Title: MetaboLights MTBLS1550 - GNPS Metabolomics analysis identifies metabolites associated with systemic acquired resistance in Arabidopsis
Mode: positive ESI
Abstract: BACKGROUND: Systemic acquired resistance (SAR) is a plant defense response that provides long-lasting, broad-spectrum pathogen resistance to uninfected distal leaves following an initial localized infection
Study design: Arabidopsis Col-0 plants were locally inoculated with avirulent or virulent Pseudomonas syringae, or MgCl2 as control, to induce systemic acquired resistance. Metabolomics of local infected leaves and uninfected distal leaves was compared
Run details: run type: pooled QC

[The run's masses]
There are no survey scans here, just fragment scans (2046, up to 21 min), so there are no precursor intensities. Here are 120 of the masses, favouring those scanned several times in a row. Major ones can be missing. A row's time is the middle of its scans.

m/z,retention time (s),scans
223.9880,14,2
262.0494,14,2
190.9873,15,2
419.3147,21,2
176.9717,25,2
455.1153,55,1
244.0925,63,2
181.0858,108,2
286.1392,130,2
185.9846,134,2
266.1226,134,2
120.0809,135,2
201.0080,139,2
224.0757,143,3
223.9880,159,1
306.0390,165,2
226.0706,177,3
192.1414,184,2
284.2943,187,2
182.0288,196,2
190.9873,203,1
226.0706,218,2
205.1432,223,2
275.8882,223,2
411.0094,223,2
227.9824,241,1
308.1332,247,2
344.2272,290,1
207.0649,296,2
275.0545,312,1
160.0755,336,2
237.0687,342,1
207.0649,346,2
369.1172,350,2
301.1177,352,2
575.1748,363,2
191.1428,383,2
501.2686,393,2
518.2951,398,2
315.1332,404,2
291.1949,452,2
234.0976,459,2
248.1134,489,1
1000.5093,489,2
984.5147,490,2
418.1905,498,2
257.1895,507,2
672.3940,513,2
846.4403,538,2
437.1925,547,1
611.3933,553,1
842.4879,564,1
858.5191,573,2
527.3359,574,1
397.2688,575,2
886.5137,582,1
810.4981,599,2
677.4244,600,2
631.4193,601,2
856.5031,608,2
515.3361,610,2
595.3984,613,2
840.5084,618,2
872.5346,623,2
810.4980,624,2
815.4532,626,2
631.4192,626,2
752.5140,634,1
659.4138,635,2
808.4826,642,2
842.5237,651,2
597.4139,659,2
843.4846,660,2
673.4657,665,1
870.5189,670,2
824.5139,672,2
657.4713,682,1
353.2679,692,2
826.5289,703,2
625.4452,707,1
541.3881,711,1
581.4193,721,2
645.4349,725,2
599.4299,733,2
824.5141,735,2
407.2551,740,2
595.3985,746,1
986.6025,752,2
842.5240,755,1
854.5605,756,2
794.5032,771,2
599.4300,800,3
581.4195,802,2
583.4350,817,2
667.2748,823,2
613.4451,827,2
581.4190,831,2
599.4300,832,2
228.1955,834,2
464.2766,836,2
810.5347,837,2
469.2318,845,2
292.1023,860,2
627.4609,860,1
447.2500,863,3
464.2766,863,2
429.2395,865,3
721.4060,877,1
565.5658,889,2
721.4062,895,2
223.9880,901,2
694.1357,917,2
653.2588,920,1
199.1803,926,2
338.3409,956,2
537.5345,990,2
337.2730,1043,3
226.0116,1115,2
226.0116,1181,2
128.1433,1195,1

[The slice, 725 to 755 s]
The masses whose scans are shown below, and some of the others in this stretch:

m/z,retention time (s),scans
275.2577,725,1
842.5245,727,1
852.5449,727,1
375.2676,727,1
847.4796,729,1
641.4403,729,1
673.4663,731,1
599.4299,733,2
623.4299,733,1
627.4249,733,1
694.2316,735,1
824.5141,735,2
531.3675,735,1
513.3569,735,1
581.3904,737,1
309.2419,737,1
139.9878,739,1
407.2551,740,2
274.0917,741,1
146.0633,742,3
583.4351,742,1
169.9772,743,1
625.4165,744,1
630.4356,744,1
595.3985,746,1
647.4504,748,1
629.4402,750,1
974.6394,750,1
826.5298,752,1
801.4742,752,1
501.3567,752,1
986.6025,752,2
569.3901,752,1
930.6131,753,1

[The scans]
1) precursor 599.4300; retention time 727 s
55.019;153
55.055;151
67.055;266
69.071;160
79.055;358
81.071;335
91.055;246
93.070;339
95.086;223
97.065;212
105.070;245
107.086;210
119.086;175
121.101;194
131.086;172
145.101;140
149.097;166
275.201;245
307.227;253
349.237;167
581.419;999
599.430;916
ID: Best ion formula, uncertain: C37H59O6+.
Peaks:
- 599.430 = C37H59O6+ (precursor)
- 349.237 = C21H33O4+
- 307.227 = C19H31O3+
- 275.201 = C18H27O2+
- 149.097 = C10H13O+
- 145.101 = C11H13+
- 131.086 = C10H11+
- 121.101 = C9H13+
- 119.086 = C9H11+
- 107.086 = C8H11+
- 105.070 = C8H9+
- 97.065 = C6H9O+
- 95.086 = C7H11+
- 93.070 = C7H9+
- 91.055 = C7H7+
- 81.071 = C6H9+
- 79.055 = C6H7+
- 69.071 = C5H9+
- 67.055 = C5H7+
- 55.055 = C4H7+
- 55.019 = C3H3O+

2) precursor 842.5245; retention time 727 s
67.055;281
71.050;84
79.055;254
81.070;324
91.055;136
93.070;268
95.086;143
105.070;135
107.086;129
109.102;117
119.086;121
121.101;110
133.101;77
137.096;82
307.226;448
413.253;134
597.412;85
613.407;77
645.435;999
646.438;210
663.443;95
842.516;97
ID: By mass alone: 137.096 C9H13O+, 133.101 C10H13+, 121.101 C9H13+, 119.086 C9H11+, 109.102 C8H13+, 107.086 C8H11+, 105.070 C8H9+, 95.086 C7H11+, 93.070 C7H9+, 91.055 C7H7+, 81.070 C6H9+, 79.055 C6H7+. Formula: undetermined. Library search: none.

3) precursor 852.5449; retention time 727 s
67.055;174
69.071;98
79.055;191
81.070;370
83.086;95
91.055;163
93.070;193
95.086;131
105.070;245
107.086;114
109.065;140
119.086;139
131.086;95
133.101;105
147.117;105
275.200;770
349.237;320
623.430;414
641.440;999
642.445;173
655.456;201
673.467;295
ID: By mass alone: 147.117 C11H15+, 133.101 C10H13+, 131.086 C10H11+, 119.086 C9H11+, 109.065 C7H9O+, 107.086 C8H11+, 105.070 C8H9+, 95.086 C7H11+, 93.070 C7H9+, 91.055 C7H7+, 83.086 C6H11+, 81.070 C6H9+, 79.055 C6H7+. Commonly read as 91.055 (benzyl or tropylium), though other structures fit. Formula: undetermined. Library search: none.

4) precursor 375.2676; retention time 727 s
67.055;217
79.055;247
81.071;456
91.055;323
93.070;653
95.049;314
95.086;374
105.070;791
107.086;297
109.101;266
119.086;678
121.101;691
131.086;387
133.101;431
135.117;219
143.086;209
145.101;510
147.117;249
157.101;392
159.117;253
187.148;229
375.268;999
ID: Best ion formula, uncertain: C27H35O+.
Candidates, with the chance of each:
- 3-hydroxy-10'-apo-alpha-carotenal, CC(C=CC=O)=CC=CC=C(C)C=CC=C(C)C=CC1C(C)=CC(O)CC1(C)C as [M+H-H2O]+ 0.13
- CC(C=CC=O)=CC=CC=C(C)C=CC=C(C)C=CC1C(C)=CC=CC1(C)C as [M+H]+ (in silico) 0.09
- none of these 0.78
Peaks:
- 375.268 = C27H35O+ (precursor)
- 187.148 = C14H19+ (loss of C13H16O)
- 159.117 = C12H15+
- 157.101 = C12H13+
- 147.117 = C11H15+
- 145.101 = C11H13+
- 143.086 = C11H11+
- 135.117 = C10H15+
- 133.101 = C10H13+
- 131.086 = C10H11+
- 121.101 = C9H13+
- 119.086 = C9H11+
- 109.101 = C8H13+
- 107.086 = C8H11+
- 105.070 = C8H9+
- 95.086 = C7H11+
- 95.049 = C6H7O+
- 93.070 = C7H9+
- 91.055 = C7H7+
- 81.071 = C6H9+
- 79.055 = C6H7+
- 67.055 = C5H7+

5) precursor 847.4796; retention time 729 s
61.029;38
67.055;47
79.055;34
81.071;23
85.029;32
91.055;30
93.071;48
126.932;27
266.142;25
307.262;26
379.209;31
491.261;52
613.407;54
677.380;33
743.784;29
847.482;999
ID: Best ion formula, uncertain: C44H72NaO14+.
Candidates for C44H72O14 [M+Na]+, with the chance of each:
- CCC(=O)OC(CC=C(C)C(=O)OC)C(C)C(OC(C)=O)C(CC(C)C(OC(=O)CC(C)C)C1CC(C)CC2(CC(C)CC(C(O)C(C)=O)O2)O1)OC(=O)CC(C)C 0.49
- none of these 0.51
Peaks:
- 847.482 = C44H72NaO14+ (precursor)
- 613.407 = C35H58NaO7+
- 379.209 = C19H32NaO6+
- 307.262 = C18H36NaO2+
- 93.071 = C7H9+
- 91.055 = C7H7+
- 85.029 = C4H5O2+
- 81.071 = C6H9+
- 79.055 = C6H7+
- 67.055 = C5H7+
- 61.029 = C2H5O2+

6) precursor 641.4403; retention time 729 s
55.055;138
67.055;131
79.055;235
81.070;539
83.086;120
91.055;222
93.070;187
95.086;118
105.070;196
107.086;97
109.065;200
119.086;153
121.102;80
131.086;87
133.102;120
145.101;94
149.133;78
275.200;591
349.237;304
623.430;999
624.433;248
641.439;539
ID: Best ion formula, uncertain: C39H61O7+.
Peaks:
- 641.439 = C39H61O7+ (precursor)
- 623.430 = C39H59O6+ (loss of H2O)
- 349.237 = C21H33O4+
- 275.200 = C18H27O2+
- 149.133 = C11H17+
- 145.101 = C11H13+
- 133.102 = C10H13+
- 131.086 = C10H11+
- 121.102 = C9H13+
- 119.086 = C9H11+
- 109.065 = C7H9O+
- 107.086 = C8H11+
- 105.070 = C8H9+
- 95.086 = C7H11+
- 93.070 = C7H9+
- 91.055 = C7H7+
- 83.086 = C6H11+
- 81.070 = C6H9+
- 79.055 = C6H7+
- 67.055 = C5H7+
- 55.055 = C4H7+

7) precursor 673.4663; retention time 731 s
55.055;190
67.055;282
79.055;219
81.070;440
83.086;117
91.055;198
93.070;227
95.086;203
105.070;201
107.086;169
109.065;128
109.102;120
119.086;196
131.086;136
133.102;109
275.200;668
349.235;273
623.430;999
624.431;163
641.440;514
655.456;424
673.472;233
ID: The ion is C40H65O8+.
Peaks:
- 673.472 = C40H65O8+ (precursor)
- 655.456 = C40H63O7+ (loss of H2O)
- 623.430 = C39H59O6+
- 275.200 = C18H27O2+
- 133.102 = C10H13+
- 131.086 = C10H11+
- 119.086 = C9H11+
- 109.102 = C8H13+
- 109.065 = C7H9O+
- 107.086 = C8H11+
- 105.070 = C8H9+
- 95.086 = C7H11+
- 93.070 = C7H9+
- 91.055 = C7H7+
- 83.086 = C6H11+
- 81.070 = C6H9+
- 79.055 = C6H7+
- 67.055 = C5H7+
- 55.055 = C4H7+

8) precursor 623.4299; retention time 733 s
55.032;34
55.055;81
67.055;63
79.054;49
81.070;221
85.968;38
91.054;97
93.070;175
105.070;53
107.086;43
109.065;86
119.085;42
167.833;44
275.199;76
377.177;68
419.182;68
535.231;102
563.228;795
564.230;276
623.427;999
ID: Best ion formula, uncertain: C39H59O6+. Another ion of the same compound would help confirm this.

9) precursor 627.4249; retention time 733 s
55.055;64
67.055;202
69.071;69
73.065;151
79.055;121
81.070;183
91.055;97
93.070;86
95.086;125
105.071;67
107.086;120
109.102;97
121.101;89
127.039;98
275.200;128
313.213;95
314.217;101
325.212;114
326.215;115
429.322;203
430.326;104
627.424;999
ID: Best ion formula, uncertain: C38H59O7+. Another ion of the same compound would help confirm this.
Peaks:
- 627.424 = C38H59O7+ (precursor)
- 429.322 = C24H45O6+ (loss of C14H14O)
- 127.039 = C6H7O3+
- 121.101 = C9H13+
- 109.102 = C8H13+
- 107.086 = C8H11+
- 105.071 = C8H9+
- 95.086 = C7H11+
- 93.070 = C7H9+
- 91.055 = C7H7+
- 81.070 = C6H9+
- 79.055 = C6H7+
- 73.065 = C4H9O+
- 69.071 = C5H9+
- 67.055 = C5H7+
- 55.055 = C4H7+

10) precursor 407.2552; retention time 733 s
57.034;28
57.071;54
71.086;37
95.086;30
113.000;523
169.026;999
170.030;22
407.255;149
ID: Likely formula C20H39O6P ([M+H]+, ion C20H40O6P+).
Candidates, with the chance of each:
- CCCCCCCCCCCCCCCC(=O)OCC1COP(=O)(OC)O1 as [M+H]+ (in silico) 0.16
- CCCCCCCCCCCCCCCC(=O)OCC(O)COP(=O)(O)OC as [M+H-H2O]+ 0.09
- none of these 0.75
Peaks:
- 407.255 = C20H40O6P+ (precursor)
- 169.026 = C4H10O5P+
- 113.000 = CH6O4P+
- 57.071 = C4H9+

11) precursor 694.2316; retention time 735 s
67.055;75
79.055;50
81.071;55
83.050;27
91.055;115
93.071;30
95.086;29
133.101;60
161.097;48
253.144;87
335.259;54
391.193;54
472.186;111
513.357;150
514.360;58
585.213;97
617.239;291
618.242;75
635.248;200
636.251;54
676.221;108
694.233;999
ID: Best ion formula, uncertain: C34H40ClF3N3O5S+.
Candidates for C34H39ClF3N3O5S [M+H]+, with the chance of each:
- COC1C=CCCCS(=O)(NC(=O)CC(F)(F)F)=NC(=O)c2ccc3c(c2)N(CC2CCC21)CC1(CCCc2cc(Cl)ccc21)CO3 0.21
- COC1C=CCC(C)CS(=O)(NC(=O)C(F)(F)F)=NC(=O)c2ccc3c(c2)N(CC2CCC21)CC1(CCCc2cc(Cl)ccc21)CO3 0.04
- none of these 0.75
Peaks:
- 694.233 = C34H40ClF3N3O5S+ (precursor)
- 617.239 = C33H37ClF3N2O4+ (loss of CH3NOS)
- 585.213 = C32H33ClF3N2O3+ (loss of C2H7NO2S)
- 133.101 = C10H13+
- 95.086 = C7H11+
- 83.050 = C5H7O+
- 81.071 = C6H9+
- 67.055 = C5H7+

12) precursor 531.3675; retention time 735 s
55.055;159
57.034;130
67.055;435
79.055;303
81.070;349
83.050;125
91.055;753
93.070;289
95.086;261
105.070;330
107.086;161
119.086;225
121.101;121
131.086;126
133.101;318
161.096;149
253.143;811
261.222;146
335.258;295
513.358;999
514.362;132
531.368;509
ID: The ion is C32H51O6+.
Peaks:
- 531.368 = C32H51O6+ (precursor)
- 513.358 = C32H49O5+ (loss of H2O)
- 335.258 = C21H35O3+ (loss of C11H16O3)
- 261.222 = C18H29O+
- 253.143 = C14H21O4+
- 161.096 = C11H13O+
- 133.101 = C10H13+
- 131.086 = C10H11+
- 121.101 = C9H13+
- 119.086 = C9H11+
- 107.086 = C8H11+
- 105.070 = C8H9+
- 95.086 = C7H11+
- 93.070 = C7H9+
- 91.055 = C7H7+
- 83.050 = C5H7O+
- 81.070 = C6H9+
- 79.055 = C6H7+
- 67.055 = C5H7+
- 57.034 = C3H5O+
- 55.055 = C4H7+

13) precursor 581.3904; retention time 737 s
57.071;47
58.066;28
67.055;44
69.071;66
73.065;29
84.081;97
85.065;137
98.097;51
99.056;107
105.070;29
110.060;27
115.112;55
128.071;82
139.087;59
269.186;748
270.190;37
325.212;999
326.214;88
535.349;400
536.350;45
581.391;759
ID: By mass alone: 139.087 C7H11N2O+, 128.071 C6H10NO2+, 115.112 C7H15O+, 99.056 C4H7N2O+, 98.097 C6H12N+, 85.065 C5H9O+, 84.081 C5H10N+. Ranked ion formulas (unconfirmed): C30H53N4O7+, score 0.27. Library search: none.

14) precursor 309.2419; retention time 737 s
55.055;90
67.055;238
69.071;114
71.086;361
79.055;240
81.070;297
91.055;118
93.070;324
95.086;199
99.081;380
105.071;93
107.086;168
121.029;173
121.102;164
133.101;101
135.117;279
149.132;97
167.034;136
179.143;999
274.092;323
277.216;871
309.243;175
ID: Tentatively the lipid FA 18:3;O methyl ester (C19H32O3, [M+H]+).
Peaks:
- 309.243 = C19H33O3+ (precursor)
- 277.216 = C18H29O2+ (loss of CH4O)
- 179.143 = C12H19O+ (loss of C7H14O2)
- 149.132 = C11H17+ (loss of C8H16O3)
- 135.117 = C10H15+ (loss of C9H18O3)
- 133.101 = C10H13+ (loss of C9H20O3)
- 121.102 = C9H13+ (loss of C10H20O3)
- 121.029 = C7H5O2+
- 107.086 = C8H11+
- 105.071 = C8H9+
- 99.081 = C6H11O+
- 95.086 = C7H11+
- 93.070 = C7H9+
- 91.055 = C7H7+
- 81.070 = C6H9+
- 79.055 = C6H7+
- 71.086 = C5H11+
- 69.071 = C5H9+
- 67.055 = C5H7+
- 55.055 = C4H7+

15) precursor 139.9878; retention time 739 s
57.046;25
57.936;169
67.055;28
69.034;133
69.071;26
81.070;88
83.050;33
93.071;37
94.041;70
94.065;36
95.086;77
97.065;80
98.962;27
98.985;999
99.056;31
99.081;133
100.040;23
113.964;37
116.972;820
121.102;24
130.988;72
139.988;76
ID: Formula: undetermined. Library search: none.

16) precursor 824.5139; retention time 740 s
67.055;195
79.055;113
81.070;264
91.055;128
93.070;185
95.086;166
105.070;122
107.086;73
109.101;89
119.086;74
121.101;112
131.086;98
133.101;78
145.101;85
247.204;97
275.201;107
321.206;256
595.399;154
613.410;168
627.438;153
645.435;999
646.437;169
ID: Best ion formula, uncertain: C44H74NO13+.
Peaks:
- 645.435 = C38H61O8+ (loss of C6H13NO5)
- 613.410 = C37H57O7+
- 321.206 = C19H29O4+
- 275.201 = C18H27O2+
- 145.101 = C11H13+
- 133.101 = C10H13+
- 131.086 = C10H11+
- 121.101 = C9H13+
- 119.086 = C9H11+
- 109.101 = C8H13+
- 107.086 = C8H11+
- 105.070 = C8H9+
- 95.086 = C7H11+
- 93.070 = C7H9+
- 91.055 = C7H7+
- 81.070 = C6H9+
- 79.055 = C6H7+
- 67.055 = C5H7+

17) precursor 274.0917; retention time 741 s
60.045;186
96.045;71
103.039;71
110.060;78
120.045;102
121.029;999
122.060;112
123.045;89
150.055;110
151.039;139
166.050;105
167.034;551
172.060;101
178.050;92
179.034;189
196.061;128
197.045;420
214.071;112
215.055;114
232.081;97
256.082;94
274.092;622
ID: The ion is C11H16NO7+.
Peaks:
- 274.092 = C11H16NO7+ (precursor)
- 256.082 = C11H14NO6+ (loss of H2O)
- 232.081 = C9H14NO6+ (loss of C2H2O)
- 215.055 = C9H11O6+ (loss of C2H5NO)
- 214.071 = C9H12NO5+ (loss of C2H4O2)
- 197.045 = C9H9O5+ (loss of C2H7NO2)
- 196.061 = C9H10NO4+ (loss of C2H6O3)
- 179.034 = C9H7O4+
- 178.050 = C9H8NO3+
- 172.060 = C7H10NO4+ (loss of C4H6O3)
- 167.034 = C8H7O4+ (loss of C3H9NO3)
- 166.050 = C8H8NO3+ (loss of C3H8O4)
- 151.039 = C8H7O3+ (loss of C3H9NO4)
- 150.055 = C8H8NO2+ (loss of C3H8O5)
- 123.045 = C7H7O2+ (loss of C4H9NO5)
- 122.060 = C7H8NO+ (loss of C4H8O6)
- 121.029 = C7H5O2+ (loss of C4H11NO5)
- 120.045 = C7H6NO+ (loss of C4H10O6)
- 110.060 = C6H8NO+ (loss of C5H8O6)
- 103.039 = C4H7O3+ (loss of C7H9NO4)
- 96.045 = C5H6NO+ (loss of C6H10O6)
- 60.045 = C2H6NO+

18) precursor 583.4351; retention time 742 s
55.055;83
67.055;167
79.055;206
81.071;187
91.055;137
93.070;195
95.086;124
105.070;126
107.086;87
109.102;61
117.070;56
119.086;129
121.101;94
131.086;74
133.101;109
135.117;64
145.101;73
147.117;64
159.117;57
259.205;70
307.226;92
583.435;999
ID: Best ion formula, uncertain: C37H59O5+.
Peaks:
- 583.435 = C37H59O5+ (precursor)
- 259.205 = C18H27O+
- 159.117 = C12H15+
- 147.117 = C11H15+
- 145.101 = C11H13+
- 135.117 = C10H15+
- 133.101 = C10H13+
- 131.086 = C10H11+
- 121.101 = C9H13+
- 119.086 = C9H11+
- 117.070 = C9H9+
- 109.102 = C8H13+
- 107.086 = C8H11+
- 105.070 = C8H9+
- 95.086 = C7H11+
- 93.070 = C7H9+
- 91.055 = C7H7+
- 81.071 = C6H9+
- 79.055 = C6H7+
- 67.055 = C5H7+
- 55.055 = C4H7+

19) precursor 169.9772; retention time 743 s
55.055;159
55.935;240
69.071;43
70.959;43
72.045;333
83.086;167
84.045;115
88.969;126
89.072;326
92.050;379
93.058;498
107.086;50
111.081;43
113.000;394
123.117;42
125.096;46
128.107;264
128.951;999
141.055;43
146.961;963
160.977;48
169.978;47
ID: Reads as inorganic or metal-containing ion.

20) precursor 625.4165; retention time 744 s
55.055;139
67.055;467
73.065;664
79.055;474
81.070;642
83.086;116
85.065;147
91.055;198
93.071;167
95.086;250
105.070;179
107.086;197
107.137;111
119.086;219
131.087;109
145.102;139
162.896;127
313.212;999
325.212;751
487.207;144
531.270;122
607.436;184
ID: Possibly a dimer of the ion at 313.212. By mass alone: 145.102 C11H13+, 119.086 C9H11+, 107.086 C8H11+, 105.070 C8H9+, 95.086 C7H11+, 93.071 C7H9+, 91.055 C7H7+, 85.065 C5H9O+, 81.070 C6H9+, 79.055 C6H7+, 73.065 C4H9O+, 67.055 C5H7+. Commonly read as 91.055 (benzyl or tropylium), though other structures fit. Ranked ion formulas (unconfirmed): C32H57N4O8+, score 0.19. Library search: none.

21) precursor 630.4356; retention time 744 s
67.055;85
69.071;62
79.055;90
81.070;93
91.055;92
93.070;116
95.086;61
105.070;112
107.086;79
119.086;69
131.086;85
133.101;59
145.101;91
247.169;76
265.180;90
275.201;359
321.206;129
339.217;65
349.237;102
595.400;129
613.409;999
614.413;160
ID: Likely formula C37H56O7 ([M+NH4]+, ion C37H60NO7+).
Candidates for C37H56O7 [M+NH4]+, with the chance of each:
- CCC=CCC1C(=O)C=CC1CCCCCCCC(=O)OCC(CO)OC(=O)CCCCCC1C=CC(=O)C1CC=CCC (in silico) 0.06
- CCC=CCC1C(=O)C=CC1CCCCCCCC(=O)OC(CO)COC(=O)CCCCCC1C=CC(=O)C1CC=CCC (in silico) 0.04
- none of these 0.90
Peaks:
- 613.409 = C37H57O7+ (loss of NH3)
- 595.400 = C37H55O6+ (loss of H2O + NH3)
- 349.237 = C21H33O4+
- 339.217 = C19H31O5+
- 321.206 = C19H29O4+
- 275.201 = C18H27O2+
- 265.180 = C16H25O3+
- 247.169 = C16H23O2+
- 145.101 = C11H13+
- 133.101 = C10H13+
- 131.086 = C10H11+
- 119.086 = C9H11+
- 107.086 = C8H11+
- 105.070 = C8H9+
- 95.086 = C7H11+
- 93.070 = C7H9+
- 91.055 = C7H7+
- 81.070 = C6H9+
- 79.055 = C6H7+
- 69.071 = C5H9+
- 67.055 = C5H7+

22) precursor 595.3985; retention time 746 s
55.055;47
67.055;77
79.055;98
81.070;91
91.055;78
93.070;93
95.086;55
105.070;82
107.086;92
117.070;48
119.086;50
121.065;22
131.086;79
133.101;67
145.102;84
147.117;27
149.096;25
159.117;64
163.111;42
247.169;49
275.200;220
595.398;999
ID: Comes out with scan 21, and together they fit one molecule, C37H56O7, as [M+NH4]+ there and [M+H-H2O]+ here. Going by this scan only: By mass alone: 159.117 C12H15+, 149.096 C10H13O+, 147.117 C11H15+, 145.102 C11H13+, 133.101 C10H13+, 131.086 C10H11+, 121.065 C8H9O+, 119.086 C9H11+, 117.070 C9H9+, 107.086 C8H11+, 105.070 C8H9+, 95.086 C7H11+, 93.070 C7H9+, 91.055 C7H7+, 81.070 C6H9+, 67.055 C5H7+. Commonly read as 91.055 (benzyl or tropylium), though other structures fit. Formula: undetermined. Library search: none.

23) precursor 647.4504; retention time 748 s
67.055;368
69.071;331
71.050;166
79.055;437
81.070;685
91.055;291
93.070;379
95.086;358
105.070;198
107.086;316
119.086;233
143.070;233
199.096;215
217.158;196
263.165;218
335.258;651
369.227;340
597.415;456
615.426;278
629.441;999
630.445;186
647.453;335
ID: Best ion formula, uncertain: C38H63O8+.
Peaks:
- 647.453 = C38H63O8+ (precursor)
- 629.441 = C38H61O7+ (loss of H2O)
- 615.426 = C37H59O7+ (loss of CH4O)
- 597.415 = C37H57O6+
- 369.227 = C20H33O6+
- 335.258 = C21H35O3+
- 263.165 = C16H23O3+
- 217.158 = C15H21O+
- 199.096 = C10H15O4+
- 143.070 = C7H11O3+
- 119.086 = C9H11+
- 107.086 = C8H11+
- 105.070 = C8H9+
- 95.086 = C7H11+
- 93.070 = C7H9+
- 91.055 = C7H7+
- 81.070 = C6H9+
- 79.055 = C6H7+
- 71.050 = C4H7O+
- 69.071 = C5H9+
- 67.055 = C5H7+

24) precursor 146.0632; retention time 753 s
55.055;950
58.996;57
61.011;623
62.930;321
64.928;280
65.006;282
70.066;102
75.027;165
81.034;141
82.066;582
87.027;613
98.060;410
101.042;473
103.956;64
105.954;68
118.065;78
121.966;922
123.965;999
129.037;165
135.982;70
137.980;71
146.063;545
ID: The ion is C6H12NOS+.
Peaks:
- 146.063 = C6H12NOS+ (precursor)
- 129.037 = C6H9OS+ (loss of NH3)
- 101.042 = C5H9S+ (loss of CH3NO)
- 98.060 = C5H8NO+ (loss of CH4S)
- 87.027 = C4H7S+ (loss of C2H5NO)
- 82.066 = C5H8N+ (loss of CH4OS)
- 81.034 = C5H5O+
- 75.027 = C3H7S+ (loss of C3H5NO)
- 70.066 = C4H8N+ (loss of C2H4OS)
- 65.006 = CH5OS+ (loss of C5H7N)
- 61.011 = C2H5S+ (loss of C4H7NO)
- 58.996 = C2H3S+ (loss of C4H9NO)
- 55.055 = C4H7+ (loss of C2H5NOS)

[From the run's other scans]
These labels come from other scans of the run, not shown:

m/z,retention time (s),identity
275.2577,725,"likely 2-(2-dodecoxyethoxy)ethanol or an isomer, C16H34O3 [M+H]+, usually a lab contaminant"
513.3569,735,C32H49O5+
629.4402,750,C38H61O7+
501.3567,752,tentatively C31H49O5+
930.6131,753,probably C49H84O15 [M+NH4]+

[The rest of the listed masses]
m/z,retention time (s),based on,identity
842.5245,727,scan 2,unknown
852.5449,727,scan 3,unknown
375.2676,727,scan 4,tentatively C27H35O+
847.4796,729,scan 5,tentatively C44H72NaO14+
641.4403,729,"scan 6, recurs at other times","tentatively C39H61O7+ (perhaps background, or a peak's tail)"
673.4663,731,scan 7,C40H65O8+
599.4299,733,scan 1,tentatively C37H59O6+
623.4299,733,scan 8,tentatively C39H59O6+
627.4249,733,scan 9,tentatively C38H59O7+
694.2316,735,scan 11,tentatively C34H40ClF3N3O5S+
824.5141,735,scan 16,tentatively C44H74NO13+
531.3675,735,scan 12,C32H51O6+
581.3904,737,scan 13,unknown
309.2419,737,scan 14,"tentatively FA 18:3;O methyl ester, C19H32O3 [M+H]+"
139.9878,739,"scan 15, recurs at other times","unknown (perhaps background, or a peak's tail)"
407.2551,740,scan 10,probably C20H39O6P [M+H]+
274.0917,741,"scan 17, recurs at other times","C11H16NO7+ (perhaps background, or a peak's tail)"
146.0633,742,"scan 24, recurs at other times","C6H12NOS+ (perhaps background, or a peak's tail)"
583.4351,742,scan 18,tentatively C37H59O5+
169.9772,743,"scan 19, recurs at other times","probably an inorganic or metal-containing ion (perhaps background, or a peak's tail)"
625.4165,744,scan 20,unknown
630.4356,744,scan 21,probably C37H56O7 [M+NH4]+
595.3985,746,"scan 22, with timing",probably [M+H-H2O]+ of the molecule that gives 630.4356 (C37H56O7)
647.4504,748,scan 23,tentatively C38H63O8+
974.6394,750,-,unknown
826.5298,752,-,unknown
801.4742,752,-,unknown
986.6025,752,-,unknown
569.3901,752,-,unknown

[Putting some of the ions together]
- At 744 s, 2 masses probably come from one molecule, C37H56O7: 630.4356 [M+NH4]+ and 595.3985 [M+H-H2O]+.